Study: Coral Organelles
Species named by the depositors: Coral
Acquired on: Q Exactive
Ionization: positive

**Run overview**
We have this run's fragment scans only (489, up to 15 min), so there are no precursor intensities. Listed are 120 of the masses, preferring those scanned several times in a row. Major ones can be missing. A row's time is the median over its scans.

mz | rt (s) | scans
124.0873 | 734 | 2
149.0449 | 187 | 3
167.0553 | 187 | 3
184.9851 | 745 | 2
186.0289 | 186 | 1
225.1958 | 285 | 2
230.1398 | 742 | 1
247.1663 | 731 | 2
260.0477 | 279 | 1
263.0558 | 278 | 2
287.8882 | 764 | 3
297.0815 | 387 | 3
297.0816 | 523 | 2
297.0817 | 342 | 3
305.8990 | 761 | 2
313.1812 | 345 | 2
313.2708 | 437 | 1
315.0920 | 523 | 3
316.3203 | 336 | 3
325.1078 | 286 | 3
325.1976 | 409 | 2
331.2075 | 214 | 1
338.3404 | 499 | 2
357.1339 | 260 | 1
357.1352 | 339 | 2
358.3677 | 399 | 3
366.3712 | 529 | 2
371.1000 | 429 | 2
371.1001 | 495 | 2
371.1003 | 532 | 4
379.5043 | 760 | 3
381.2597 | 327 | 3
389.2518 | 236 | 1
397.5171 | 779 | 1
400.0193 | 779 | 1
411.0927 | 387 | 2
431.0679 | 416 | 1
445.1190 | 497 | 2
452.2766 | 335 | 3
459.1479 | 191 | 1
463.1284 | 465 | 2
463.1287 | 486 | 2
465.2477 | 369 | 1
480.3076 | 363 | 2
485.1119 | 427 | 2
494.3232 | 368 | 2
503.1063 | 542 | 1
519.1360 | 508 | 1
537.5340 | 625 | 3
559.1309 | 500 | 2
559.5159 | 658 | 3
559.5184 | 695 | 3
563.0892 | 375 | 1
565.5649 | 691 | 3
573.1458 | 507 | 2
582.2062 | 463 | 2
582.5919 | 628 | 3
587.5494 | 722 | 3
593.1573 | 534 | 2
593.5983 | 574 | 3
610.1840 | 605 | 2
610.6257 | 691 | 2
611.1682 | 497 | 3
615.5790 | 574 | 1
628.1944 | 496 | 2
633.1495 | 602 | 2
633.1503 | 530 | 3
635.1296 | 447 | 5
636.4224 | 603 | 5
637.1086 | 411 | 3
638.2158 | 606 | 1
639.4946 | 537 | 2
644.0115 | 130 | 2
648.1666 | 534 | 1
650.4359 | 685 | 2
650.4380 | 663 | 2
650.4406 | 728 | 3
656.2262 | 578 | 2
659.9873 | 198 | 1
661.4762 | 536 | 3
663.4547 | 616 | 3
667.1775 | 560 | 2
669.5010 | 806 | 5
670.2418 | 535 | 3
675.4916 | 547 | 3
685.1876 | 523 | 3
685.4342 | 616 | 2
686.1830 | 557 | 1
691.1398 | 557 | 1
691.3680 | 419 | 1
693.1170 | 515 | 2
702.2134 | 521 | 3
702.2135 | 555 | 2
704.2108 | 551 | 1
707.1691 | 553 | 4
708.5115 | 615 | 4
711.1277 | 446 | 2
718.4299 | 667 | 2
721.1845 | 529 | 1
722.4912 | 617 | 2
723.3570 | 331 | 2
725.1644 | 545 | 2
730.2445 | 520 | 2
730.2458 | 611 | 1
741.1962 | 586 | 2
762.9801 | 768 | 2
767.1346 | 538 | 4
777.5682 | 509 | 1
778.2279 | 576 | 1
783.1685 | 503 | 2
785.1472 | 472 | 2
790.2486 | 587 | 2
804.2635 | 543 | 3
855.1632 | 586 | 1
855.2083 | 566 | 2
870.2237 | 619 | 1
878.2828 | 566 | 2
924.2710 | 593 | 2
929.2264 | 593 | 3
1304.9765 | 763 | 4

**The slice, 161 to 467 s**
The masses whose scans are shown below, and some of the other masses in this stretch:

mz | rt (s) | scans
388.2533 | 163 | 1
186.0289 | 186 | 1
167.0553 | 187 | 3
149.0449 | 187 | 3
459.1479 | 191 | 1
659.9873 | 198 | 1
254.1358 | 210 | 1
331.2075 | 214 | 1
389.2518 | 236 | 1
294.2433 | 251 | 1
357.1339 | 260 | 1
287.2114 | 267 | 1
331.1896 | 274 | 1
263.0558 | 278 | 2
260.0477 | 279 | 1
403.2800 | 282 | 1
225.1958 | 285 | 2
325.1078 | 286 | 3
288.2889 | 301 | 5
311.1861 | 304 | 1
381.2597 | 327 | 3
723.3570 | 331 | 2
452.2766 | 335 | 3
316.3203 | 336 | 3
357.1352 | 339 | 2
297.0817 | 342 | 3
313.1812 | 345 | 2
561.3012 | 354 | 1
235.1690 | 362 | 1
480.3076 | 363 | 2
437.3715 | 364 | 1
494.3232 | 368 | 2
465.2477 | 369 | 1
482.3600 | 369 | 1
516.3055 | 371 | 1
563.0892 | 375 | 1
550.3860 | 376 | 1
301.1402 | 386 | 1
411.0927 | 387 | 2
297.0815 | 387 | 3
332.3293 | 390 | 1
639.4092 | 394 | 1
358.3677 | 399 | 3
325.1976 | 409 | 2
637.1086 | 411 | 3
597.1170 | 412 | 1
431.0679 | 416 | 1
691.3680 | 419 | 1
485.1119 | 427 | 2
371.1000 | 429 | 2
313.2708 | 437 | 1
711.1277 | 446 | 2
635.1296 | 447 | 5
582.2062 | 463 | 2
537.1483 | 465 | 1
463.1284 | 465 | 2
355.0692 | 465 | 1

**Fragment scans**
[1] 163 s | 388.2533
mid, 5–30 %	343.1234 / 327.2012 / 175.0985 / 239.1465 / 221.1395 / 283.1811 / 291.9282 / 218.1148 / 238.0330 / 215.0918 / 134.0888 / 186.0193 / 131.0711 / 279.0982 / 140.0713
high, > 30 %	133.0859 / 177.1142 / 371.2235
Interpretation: Low-mass fragments fit 140.0713 C7H10NO2+, 133.0859 C6H13O3+. Formula: undetermined. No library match.

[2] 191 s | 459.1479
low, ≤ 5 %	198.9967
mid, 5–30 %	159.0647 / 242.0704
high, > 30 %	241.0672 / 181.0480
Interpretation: Ion formula C18H28NaO12+; adduct and structure open.

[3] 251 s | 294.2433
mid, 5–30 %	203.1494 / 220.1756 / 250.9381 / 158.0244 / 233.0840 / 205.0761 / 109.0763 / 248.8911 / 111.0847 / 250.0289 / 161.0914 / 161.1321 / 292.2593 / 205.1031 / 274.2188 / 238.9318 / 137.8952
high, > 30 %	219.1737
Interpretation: Best ion formula, uncertain: C18H32NO2+.
Peak formulas, by exact mass:
- 219.1737: C15H23O+ loss of C3H9NO
- 161.1321: C12H17+

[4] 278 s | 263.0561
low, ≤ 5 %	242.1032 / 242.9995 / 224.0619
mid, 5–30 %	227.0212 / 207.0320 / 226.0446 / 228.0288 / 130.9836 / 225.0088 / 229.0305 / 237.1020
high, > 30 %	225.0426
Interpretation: Likely siloxane background ion.

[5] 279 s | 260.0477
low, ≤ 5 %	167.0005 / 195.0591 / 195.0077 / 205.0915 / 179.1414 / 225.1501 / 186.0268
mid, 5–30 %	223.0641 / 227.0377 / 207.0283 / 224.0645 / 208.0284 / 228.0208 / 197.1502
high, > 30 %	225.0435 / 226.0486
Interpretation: Likely siloxane background ion.

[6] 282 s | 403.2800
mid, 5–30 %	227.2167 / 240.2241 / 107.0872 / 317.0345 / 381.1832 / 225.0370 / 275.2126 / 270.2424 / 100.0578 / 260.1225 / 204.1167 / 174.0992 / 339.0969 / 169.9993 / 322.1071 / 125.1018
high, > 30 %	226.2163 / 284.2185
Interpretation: Ion C20H39N2O6+, likely [M+H]+ of C20H38N2O6; structure open.
Peak formulas, by exact mass:
- 275.2126: C17H27N2O+
- 270.2424: C16H32NO2+
- 226.2163: C14H28NO+
Structure candidates for C20H38N2O6 [M+H]+, most likely first:
- CCCCCCCCCCCC(=O)NCCN(CCOCC(=O)O)CC(=O)O (38%)
- something else (62%)

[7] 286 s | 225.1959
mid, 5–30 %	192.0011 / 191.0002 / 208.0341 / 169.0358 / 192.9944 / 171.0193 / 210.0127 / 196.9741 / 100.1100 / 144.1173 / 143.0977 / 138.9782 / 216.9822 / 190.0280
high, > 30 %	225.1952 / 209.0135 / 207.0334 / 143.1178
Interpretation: Best ion formula, uncertain: C13H25N2O+. This scan alone may not settle the call.

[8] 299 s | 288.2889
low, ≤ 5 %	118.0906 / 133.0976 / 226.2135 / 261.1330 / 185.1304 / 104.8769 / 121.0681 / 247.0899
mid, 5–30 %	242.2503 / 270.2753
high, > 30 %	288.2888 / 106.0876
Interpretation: Best ion formula, uncertain: C17H38NO2+. This scan alone may not settle the call.

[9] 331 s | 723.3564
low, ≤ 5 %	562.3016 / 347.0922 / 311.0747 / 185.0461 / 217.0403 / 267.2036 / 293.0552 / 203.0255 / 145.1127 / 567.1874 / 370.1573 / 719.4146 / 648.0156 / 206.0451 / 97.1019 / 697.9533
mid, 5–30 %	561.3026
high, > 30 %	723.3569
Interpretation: Best ion formula, uncertain: C35H56NaO14+.
Peak formulas, by exact mass:
- 723.3569: precursor
- 561.3026: C29H46NaO9+
- 347.0922: C21H15O5+
- 311.0747: C12H16NaO8+
- 97.1019: C7H13+

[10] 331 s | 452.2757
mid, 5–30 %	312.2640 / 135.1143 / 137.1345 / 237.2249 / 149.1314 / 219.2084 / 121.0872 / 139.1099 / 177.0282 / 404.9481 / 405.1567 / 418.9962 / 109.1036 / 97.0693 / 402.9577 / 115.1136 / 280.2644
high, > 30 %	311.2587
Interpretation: Best ion formula, uncertain: C23H38N3O6+.
Peak formulas, by exact mass:
- 311.2587: C19H35O3+
- 280.2644: C18H34NO+

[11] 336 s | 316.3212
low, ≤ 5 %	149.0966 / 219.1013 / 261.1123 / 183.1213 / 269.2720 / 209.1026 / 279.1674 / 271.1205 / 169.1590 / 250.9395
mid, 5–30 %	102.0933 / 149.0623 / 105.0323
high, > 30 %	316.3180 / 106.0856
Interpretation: Formula: undetermined. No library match.

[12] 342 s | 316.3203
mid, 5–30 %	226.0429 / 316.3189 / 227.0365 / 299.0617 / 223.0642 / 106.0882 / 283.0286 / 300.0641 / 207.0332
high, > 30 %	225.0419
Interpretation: Likely siloxane background ion.

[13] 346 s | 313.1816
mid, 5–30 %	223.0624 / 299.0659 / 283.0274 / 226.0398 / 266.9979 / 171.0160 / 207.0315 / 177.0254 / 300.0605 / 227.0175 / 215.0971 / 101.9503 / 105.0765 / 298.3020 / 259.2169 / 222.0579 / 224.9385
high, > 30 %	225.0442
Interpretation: Best ion formula, uncertain: C20H25O3+. This scan alone may not settle the call. Much of the strong signal is not assigned to this ion.

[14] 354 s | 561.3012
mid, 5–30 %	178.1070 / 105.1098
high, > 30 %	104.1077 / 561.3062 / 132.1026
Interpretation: Low-mass fragments fit 132.1026 C6H14NO2+, 104.1077 C5H14NO+. Formula: undetermined. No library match.

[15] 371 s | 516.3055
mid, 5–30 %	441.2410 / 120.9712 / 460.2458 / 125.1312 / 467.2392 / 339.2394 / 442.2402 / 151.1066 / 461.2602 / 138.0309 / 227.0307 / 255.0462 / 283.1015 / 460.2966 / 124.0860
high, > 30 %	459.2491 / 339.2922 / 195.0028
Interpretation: Probably LPE 19:1, C24H48NO7P, as [M+Na]+.
Peak formulas, by exact mass:
- 459.2491: C21H41NaO7P+ loss of C3H7N
- 195.0028: C3H9NaO6P+

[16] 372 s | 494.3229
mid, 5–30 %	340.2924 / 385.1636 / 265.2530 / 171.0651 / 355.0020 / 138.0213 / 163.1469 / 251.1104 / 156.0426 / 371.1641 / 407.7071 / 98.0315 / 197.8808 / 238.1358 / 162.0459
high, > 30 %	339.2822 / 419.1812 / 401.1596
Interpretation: Elutes with scan 15, and together they fit one molecule, C24H48NO7P, as [M+Na]+ there and [M+H]+ here. The ion is then C24H49NO7P+.

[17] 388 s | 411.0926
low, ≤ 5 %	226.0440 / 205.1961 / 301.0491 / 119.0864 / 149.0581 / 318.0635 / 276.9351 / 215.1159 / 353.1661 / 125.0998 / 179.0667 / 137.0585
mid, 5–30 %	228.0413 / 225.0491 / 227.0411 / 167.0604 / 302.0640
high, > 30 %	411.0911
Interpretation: Best ion formula, uncertain: C20H15F3N2NaO3+. This ion alone may not settle the call.
Peak formulas, by exact mass:
- 411.0911: precursor
- 226.0440: C12H7F2NNa+
- 179.0667: C11H9F2+
- 167.0604: C11H7N2+

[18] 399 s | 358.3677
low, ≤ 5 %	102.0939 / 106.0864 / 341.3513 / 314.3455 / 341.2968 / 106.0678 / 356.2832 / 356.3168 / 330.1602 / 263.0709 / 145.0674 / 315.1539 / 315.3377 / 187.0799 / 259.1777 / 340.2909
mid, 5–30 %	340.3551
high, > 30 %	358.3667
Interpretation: Ion formula C22H48NO2+; adduct and structure open. This scan alone may not settle the call.

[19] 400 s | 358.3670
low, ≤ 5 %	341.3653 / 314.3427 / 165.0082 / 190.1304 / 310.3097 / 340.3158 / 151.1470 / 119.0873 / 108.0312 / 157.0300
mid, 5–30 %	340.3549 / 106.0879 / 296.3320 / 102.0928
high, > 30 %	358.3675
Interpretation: Ion formula C22H48NO2+; adduct and structure open. This scan alone may not settle the call.

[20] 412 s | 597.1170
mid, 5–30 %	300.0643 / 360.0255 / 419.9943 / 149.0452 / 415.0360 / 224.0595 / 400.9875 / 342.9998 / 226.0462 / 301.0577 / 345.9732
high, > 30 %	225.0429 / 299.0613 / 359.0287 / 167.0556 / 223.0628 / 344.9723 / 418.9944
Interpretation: Likely siloxane background ion.

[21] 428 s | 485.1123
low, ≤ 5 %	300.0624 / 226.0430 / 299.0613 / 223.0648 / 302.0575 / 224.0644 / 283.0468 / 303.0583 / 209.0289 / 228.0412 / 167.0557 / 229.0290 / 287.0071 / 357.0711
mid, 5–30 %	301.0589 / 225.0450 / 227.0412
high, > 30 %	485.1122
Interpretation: Likely siloxane background ion.

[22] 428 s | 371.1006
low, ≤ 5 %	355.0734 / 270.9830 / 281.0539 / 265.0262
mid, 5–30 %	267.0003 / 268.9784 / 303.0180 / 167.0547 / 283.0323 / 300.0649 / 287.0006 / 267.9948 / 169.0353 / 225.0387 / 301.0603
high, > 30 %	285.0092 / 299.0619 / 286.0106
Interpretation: Likely siloxane background ion.

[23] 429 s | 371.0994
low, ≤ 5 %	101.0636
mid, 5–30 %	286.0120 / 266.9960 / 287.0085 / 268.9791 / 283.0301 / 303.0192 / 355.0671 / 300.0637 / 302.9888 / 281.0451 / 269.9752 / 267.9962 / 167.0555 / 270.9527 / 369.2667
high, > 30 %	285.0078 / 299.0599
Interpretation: Likely siloxane background ion.

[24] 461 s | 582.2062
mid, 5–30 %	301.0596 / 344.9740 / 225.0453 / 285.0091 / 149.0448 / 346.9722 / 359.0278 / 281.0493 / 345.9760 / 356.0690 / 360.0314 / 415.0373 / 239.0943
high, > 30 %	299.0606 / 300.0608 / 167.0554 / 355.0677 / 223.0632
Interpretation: Low-mass fragments fit 149.0448 C5H9O5+. Formula: undetermined. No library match.

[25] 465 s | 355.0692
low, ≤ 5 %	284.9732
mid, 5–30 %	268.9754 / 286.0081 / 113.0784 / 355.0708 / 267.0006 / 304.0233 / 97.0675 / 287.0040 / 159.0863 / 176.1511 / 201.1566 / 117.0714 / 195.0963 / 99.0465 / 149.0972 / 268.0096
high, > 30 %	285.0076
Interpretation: Likely siloxane background ion.

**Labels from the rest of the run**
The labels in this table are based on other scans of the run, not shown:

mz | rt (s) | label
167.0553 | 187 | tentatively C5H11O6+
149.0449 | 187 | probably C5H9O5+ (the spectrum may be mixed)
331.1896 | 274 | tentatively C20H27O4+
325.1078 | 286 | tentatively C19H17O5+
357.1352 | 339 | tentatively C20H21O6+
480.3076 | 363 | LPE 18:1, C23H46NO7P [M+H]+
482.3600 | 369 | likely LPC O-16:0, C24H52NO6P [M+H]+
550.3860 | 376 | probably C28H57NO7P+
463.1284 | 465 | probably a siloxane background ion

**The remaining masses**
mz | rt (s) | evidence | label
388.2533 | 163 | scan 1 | unknown
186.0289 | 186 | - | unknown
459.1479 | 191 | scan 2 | probably C18H28NaO12+
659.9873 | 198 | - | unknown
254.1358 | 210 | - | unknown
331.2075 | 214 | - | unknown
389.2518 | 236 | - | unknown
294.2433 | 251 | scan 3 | tentatively C18H32NO2+
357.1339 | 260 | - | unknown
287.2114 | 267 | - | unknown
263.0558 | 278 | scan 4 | probably a siloxane background ion
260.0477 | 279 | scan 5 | probably a siloxane background ion
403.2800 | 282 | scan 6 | probably C20H38N2O6 [M+H]+
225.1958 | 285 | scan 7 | tentatively C13H25N2O+
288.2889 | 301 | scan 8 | tentatively C17H38NO2+
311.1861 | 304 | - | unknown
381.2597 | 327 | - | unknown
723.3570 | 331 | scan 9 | tentatively C35H56NaO14+
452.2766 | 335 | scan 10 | tentatively C23H38N3O6+
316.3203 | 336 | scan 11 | unknown
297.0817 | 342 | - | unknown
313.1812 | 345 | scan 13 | tentatively C20H25O3+ (the spectrum may be mixed)
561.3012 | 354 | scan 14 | unknown
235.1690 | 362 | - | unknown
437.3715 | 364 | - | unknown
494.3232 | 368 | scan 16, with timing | probably [M+H]+ of the molecule that gives 516.3055 (likely LPE 19:1)
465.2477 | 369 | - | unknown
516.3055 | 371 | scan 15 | likely LPE 19:1, C24H48NO7P [M+Na]+
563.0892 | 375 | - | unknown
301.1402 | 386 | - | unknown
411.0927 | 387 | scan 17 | tentatively C20H15F3N2NaO3+
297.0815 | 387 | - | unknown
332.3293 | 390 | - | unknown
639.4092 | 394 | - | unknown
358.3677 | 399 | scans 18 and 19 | probably C22H48NO2+
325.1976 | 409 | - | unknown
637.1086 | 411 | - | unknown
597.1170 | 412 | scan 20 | probably a siloxane background ion
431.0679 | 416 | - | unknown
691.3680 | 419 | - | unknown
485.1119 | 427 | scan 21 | probably a siloxane background ion
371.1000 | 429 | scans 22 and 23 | probably a siloxane background ion
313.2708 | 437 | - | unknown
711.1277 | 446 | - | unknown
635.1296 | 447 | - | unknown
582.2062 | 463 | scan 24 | unknown
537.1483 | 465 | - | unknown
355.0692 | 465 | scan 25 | probably a siloxane background ion

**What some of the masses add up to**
- At 371 s, 2 masses probably come from one molecule, likely LPE 19:1 (C24H48NO7P): 516.3055 [M+Na]+ and 494.3232 [M+H]+.